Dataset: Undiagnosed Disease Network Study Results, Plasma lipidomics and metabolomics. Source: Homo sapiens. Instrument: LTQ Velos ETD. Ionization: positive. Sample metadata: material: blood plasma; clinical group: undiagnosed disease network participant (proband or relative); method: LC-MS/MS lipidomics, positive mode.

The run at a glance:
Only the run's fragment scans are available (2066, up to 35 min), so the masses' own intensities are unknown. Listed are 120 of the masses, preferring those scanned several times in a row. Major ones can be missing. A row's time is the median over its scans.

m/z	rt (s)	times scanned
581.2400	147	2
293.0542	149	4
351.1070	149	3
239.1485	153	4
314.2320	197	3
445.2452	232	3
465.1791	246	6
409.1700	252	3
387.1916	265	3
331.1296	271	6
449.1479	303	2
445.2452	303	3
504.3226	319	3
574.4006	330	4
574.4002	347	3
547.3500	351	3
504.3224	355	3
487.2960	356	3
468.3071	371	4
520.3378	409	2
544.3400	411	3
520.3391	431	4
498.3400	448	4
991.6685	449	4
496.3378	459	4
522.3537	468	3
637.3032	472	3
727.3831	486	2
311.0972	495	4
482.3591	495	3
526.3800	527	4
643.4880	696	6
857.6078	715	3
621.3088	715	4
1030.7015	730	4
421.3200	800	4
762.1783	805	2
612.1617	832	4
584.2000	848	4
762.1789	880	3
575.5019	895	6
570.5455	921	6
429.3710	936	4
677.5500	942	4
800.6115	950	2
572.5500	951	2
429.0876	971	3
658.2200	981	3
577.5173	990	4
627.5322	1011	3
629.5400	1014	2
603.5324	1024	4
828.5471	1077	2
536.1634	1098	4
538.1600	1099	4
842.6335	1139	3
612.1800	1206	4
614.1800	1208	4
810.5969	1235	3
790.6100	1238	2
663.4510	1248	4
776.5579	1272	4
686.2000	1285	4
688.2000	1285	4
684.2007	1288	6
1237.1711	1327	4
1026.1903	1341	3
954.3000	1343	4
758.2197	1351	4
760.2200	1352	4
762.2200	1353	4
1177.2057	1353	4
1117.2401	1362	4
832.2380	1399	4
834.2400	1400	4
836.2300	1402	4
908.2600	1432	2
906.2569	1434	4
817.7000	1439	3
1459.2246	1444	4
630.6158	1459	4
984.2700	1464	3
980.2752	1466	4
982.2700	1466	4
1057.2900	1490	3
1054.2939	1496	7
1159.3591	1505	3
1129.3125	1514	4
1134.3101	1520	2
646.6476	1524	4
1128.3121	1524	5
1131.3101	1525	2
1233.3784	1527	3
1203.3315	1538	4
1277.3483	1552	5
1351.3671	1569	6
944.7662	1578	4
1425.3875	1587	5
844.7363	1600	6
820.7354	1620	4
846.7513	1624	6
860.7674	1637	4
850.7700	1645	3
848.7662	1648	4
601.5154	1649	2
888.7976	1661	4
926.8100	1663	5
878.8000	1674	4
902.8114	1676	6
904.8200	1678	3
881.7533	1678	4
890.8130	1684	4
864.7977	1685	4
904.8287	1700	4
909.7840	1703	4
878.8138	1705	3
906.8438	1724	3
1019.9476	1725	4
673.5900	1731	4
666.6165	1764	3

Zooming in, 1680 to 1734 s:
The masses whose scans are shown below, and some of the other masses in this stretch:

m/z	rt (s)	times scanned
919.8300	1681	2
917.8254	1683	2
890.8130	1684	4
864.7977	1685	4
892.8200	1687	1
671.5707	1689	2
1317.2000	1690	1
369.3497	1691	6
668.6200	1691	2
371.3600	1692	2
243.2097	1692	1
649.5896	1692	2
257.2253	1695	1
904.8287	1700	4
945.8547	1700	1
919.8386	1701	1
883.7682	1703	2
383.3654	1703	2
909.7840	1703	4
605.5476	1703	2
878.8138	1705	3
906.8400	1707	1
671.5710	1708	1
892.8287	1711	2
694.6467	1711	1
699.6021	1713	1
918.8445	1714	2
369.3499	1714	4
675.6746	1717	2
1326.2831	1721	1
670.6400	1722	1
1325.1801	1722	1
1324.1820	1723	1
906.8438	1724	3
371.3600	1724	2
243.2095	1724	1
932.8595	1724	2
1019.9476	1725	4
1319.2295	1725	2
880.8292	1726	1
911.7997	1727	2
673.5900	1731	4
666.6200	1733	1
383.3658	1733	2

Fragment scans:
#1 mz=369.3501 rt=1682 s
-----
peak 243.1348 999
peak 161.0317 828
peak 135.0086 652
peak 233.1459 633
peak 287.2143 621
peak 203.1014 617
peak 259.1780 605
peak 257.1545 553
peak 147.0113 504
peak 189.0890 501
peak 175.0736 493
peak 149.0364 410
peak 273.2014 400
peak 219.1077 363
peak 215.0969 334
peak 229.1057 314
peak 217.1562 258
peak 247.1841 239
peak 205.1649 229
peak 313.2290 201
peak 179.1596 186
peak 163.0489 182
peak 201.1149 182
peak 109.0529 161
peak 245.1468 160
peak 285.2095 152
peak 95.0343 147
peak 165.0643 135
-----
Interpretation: Ion formula C27H45+; adduct and structure open. A better scan would help confirm this. Much of the strong signal is not assigned to this ion.

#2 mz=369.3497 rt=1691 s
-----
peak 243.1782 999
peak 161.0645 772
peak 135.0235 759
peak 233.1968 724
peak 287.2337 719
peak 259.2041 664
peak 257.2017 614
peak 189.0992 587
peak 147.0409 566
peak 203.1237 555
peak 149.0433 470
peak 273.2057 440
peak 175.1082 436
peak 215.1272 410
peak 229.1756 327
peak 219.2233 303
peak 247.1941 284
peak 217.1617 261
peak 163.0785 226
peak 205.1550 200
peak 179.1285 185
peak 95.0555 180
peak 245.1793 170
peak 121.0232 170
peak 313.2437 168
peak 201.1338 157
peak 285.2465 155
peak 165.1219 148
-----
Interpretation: Ion formula probably C27H45+. A better scan would help confirm this. Much of the strong signal is not assigned to this ion.

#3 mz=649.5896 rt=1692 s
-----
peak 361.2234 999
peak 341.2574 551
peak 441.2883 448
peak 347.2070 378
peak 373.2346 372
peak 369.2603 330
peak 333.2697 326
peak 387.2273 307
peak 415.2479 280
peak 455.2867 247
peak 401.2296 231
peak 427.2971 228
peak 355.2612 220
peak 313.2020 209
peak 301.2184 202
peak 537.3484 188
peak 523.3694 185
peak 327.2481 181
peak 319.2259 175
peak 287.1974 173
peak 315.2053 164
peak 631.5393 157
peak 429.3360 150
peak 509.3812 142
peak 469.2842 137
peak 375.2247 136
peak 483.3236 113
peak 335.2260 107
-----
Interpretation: Ion formula probably C45H77O2+. A better scan would help confirm this. Much of the strong signal is not assigned to this ion.

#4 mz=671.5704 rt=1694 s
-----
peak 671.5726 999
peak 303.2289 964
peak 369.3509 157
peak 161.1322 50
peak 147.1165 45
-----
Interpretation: Tentatively the lipid CE 18:2 (C45H76O2, [M+Na]+).
Fragment ions: 671.5726 C45H76NaO2+ (precursor) | 369.3509 C27H45+ | 303.2289 C18H32NaO2+ | 161.1322 C12H17+ | 147.1165 C11H15+

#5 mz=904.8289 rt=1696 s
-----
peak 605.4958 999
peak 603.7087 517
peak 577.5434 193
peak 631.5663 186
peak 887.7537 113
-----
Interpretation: Ion formula probably C57H110NO6+.

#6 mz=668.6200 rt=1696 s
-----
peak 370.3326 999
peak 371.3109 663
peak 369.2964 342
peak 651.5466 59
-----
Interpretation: Ion formula probably C41H82NO5+. A better scan would help confirm this.

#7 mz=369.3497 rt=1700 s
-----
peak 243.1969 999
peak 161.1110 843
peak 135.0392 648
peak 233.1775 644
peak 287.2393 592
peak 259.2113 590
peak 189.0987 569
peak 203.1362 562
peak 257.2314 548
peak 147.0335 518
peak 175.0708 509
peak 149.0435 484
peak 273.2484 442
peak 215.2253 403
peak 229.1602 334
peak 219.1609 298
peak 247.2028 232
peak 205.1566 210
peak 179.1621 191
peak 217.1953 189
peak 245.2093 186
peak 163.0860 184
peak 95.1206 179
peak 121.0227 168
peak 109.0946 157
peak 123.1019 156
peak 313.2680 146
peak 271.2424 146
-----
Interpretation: Ion formula C27H45+; adduct and structure open. A better scan would help confirm this. Much of the strong signal is not assigned to this ion.

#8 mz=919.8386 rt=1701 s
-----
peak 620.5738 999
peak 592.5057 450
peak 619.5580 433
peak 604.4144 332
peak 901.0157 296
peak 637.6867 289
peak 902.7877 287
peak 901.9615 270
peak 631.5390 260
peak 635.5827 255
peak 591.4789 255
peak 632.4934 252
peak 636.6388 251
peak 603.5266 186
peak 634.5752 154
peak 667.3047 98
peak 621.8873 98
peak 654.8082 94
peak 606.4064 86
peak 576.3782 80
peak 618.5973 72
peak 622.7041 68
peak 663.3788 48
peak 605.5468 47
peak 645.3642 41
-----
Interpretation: Ion formula probably C57H111N2O6+. This ion alone may not settle the call.
Fragment ions: 637.6867 C43H89O2+ | 634.5752 C40H76NO4+ | 619.5580 C35H75N2O6+ | 592.5057 C37H68O5+•

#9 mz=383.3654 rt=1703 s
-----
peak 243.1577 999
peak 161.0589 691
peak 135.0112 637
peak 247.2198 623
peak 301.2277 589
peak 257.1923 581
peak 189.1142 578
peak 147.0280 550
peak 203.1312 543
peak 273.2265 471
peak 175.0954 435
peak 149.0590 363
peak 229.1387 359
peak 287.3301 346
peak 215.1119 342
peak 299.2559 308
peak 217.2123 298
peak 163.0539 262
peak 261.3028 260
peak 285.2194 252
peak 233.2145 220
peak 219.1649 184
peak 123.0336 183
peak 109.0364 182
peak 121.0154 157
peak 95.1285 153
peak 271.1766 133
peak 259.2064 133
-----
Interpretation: Ion formula C28H47+; adduct and structure open. A better scan would help confirm this. Much of the strong signal is not assigned to this ion.

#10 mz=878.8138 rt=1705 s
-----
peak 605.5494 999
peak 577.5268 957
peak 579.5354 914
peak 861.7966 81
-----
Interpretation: Ion C55H108NO6+, likely [M+NH4]+ of C55H104O6; structure open. Class: Glycerolipids. A better scan would help confirm this.
Fragment ions: 605.5494 C39H73O4+ | 579.5354 C37H71O4+

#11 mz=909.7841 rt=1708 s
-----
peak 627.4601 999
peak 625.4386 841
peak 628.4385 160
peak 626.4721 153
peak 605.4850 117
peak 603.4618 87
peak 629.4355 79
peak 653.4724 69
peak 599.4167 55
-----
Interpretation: Ion formula C57H106NaO6+; adduct and structure open. A better scan would help confirm this.

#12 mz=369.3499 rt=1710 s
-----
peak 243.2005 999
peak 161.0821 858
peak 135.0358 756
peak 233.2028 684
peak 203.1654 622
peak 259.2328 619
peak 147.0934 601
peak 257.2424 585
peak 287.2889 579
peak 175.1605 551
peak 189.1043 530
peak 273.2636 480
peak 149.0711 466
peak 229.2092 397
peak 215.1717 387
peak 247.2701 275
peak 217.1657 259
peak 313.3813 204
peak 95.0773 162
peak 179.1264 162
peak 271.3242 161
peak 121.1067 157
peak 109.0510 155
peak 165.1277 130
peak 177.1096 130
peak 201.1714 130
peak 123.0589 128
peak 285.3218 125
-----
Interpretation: Ion formula C27H45+; adduct and structure open. A better scan would help confirm this. Much of the strong signal is not assigned to this ion.

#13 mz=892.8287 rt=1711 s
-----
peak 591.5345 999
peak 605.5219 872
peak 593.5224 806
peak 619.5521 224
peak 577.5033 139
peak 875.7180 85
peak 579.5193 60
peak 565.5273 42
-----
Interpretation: Ion formula C56H110NO6+; adduct and structure open. A better scan would help confirm this. Much of the strong signal is not assigned to this ion.

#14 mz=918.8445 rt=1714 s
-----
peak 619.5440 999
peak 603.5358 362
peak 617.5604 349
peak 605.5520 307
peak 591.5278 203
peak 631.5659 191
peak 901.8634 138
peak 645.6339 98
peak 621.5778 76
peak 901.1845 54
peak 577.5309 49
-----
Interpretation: Ion formula C58H112NO6+; adduct and structure open.

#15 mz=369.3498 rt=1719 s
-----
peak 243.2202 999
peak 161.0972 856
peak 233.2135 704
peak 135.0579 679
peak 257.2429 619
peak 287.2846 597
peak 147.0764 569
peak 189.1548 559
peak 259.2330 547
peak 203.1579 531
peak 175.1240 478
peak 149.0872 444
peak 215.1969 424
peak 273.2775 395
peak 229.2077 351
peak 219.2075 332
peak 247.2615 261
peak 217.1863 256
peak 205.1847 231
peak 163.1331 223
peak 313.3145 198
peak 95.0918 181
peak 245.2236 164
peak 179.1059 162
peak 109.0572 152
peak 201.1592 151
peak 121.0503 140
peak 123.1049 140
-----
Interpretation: Ion formula C27H45+; adduct and structure open. A better scan would help confirm this. Much of the strong signal is not assigned to this ion.

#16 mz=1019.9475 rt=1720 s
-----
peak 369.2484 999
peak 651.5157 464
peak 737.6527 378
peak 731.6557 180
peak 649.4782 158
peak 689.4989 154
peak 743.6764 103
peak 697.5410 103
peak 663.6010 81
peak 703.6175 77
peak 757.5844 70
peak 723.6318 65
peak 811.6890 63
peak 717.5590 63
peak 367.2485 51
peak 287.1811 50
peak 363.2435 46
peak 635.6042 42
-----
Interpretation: Ion formula probably C72H123O2+. A better scan would help confirm this. Much of the strong signal is not assigned to this ion.

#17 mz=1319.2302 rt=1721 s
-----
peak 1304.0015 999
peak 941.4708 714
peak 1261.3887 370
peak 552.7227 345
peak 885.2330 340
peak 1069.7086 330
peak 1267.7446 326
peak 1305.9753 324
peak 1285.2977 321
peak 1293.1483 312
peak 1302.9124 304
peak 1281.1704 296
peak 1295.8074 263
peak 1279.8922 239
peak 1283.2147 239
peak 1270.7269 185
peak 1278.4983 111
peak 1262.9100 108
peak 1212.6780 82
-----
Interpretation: Ion formula C90H160NO4+; adduct and structure open. This ion alone may not settle the call. Much of the strong signal is not assigned to this ion.

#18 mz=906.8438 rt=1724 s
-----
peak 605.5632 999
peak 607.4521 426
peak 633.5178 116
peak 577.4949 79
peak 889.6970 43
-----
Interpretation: Ion formula probably C57H112NO6+.

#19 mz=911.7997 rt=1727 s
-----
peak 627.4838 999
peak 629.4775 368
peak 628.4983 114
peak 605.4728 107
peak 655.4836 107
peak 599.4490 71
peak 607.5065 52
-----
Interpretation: Ion formula C57H108NaO6+; adduct and structure open. This ion alone may not settle the call.

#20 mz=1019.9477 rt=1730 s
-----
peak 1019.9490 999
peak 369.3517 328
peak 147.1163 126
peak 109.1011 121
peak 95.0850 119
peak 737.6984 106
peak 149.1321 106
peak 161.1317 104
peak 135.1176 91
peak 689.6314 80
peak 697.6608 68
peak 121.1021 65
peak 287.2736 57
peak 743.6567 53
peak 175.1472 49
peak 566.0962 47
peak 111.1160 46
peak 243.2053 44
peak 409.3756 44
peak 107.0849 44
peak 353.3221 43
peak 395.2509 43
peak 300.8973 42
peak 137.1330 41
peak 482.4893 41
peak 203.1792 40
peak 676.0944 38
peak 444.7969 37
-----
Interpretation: Ion formula probably C72H123O2+.
Fragment ions: 1019.9490 C72H123O2+ (precursor) | 737.6984 C54H89+ | 697.6608 C51H85+ | 369.3517 C27H45+ | 287.2736 C21H35+ | 203.1792 C15H23+ | 175.1472 C13H19+ | 161.1317 C12H17+ | 149.1321 C11H17+ | 147.1163 C11H15+ | 137.1330 C10H17+ | 135.1176 C10H15+ | 111.1160 C8H15+ | 109.1011 C8H13+ | 107.0849 C8H11+ | 95.0850 C7H11+
Possible structures for C72H122O2 [M+H]+ (probability): CC(C)CCCC(C)C1CCC2C3CC=C4CC(CCCCCCCCC=CCCCCCCCC(=O)OC5CCC6(C)C(=CCC7C6CCC6(C)C(C(C)CCCC(C)C)CCC76)C5)CCC4(C)C3CCC12C, p=0.40 | not listed, p=0.60

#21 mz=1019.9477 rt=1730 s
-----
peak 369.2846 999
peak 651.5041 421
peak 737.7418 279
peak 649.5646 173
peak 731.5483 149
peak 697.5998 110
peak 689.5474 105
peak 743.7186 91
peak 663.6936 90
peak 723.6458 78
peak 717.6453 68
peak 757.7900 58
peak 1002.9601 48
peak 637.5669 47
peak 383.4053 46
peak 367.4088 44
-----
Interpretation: Ion formula probably C72H123O2+. A better scan would help confirm this. Much of the strong signal is not assigned to this ion.

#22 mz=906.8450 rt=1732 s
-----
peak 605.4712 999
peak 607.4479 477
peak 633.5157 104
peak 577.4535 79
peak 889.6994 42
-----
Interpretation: Ion formula C57H112NO6+; adduct and structure open. A better scan would help confirm this. Much of the strong signal is not assigned to this ion.

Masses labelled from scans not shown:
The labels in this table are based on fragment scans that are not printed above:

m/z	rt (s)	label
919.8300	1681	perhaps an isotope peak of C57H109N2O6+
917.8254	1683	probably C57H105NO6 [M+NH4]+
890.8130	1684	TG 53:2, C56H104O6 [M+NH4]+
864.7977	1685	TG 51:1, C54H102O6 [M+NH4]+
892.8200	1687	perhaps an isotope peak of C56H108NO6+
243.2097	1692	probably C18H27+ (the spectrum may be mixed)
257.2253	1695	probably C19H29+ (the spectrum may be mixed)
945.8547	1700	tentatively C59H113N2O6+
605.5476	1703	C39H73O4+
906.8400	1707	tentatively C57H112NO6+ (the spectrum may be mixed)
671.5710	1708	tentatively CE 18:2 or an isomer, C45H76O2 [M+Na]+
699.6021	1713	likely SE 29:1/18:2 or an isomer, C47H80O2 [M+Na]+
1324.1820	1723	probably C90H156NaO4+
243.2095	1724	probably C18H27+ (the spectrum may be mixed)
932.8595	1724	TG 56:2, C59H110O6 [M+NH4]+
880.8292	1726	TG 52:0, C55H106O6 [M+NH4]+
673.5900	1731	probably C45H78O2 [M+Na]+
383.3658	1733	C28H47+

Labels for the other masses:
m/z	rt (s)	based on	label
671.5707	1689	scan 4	tentatively CE 18:2, C45H76O2 [M+Na]+
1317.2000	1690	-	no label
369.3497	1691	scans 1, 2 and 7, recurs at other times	probably C27H45+ (the spectrum may be mixed) (perhaps background, or a peak's tail)
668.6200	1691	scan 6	tentatively C41H82NO5+
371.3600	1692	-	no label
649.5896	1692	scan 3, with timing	probably [M+H]+ of the molecule that gives 671.5707 (tentatively CE 18:2)
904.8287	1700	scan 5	tentatively C57H110NO6+
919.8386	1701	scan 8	tentatively C57H111N2O6+
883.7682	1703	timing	probably [M+Na]+ of the molecule that gives 878.8138 (C55H104O6)
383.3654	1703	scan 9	probably C28H47+ (the spectrum may be mixed)
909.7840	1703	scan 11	probably C57H106NaO6+
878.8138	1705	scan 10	probably C55H104O6 [M+NH4]+
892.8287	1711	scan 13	probably C56H110NO6+ (the spectrum may be mixed)
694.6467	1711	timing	probably [M+NH4]+ of the molecule that gives 699.6021 (likely SE 29:1/18:2 or an isomer)
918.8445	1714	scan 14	probably C58H112NO6+
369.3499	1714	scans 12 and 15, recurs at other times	probably C27H45+ (the spectrum may be mixed) (perhaps background, or a peak's tail)
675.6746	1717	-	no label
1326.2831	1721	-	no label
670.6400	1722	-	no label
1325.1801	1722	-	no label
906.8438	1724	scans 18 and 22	tentatively C57H112NO6+
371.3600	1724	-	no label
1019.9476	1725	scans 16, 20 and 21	tentatively C72H123O2+ (the spectrum may be mixed)
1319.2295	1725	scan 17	probably C90H160NO4+ (the spectrum may be mixed)
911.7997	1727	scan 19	probably C57H108NaO6+
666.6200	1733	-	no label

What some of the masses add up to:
- At 1689 s, 2 masses probably come from one molecule, tentatively CE 18:2 (C45H76O2): 671.5707 [M+Na]+ and 649.5896 [M+H]+.
- At 1705 s, 2 masses probably come from one molecule, C55H104O6: 878.8138 [M+NH4]+ and 883.7682 [M+Na]+.
- At 1713 s, 2 masses probably come from one molecule, likely SE 29:1/18:2 or an isomer (C47H80O2): 699.6021 [M+Na]+ and 694.6467 [M+NH4]+.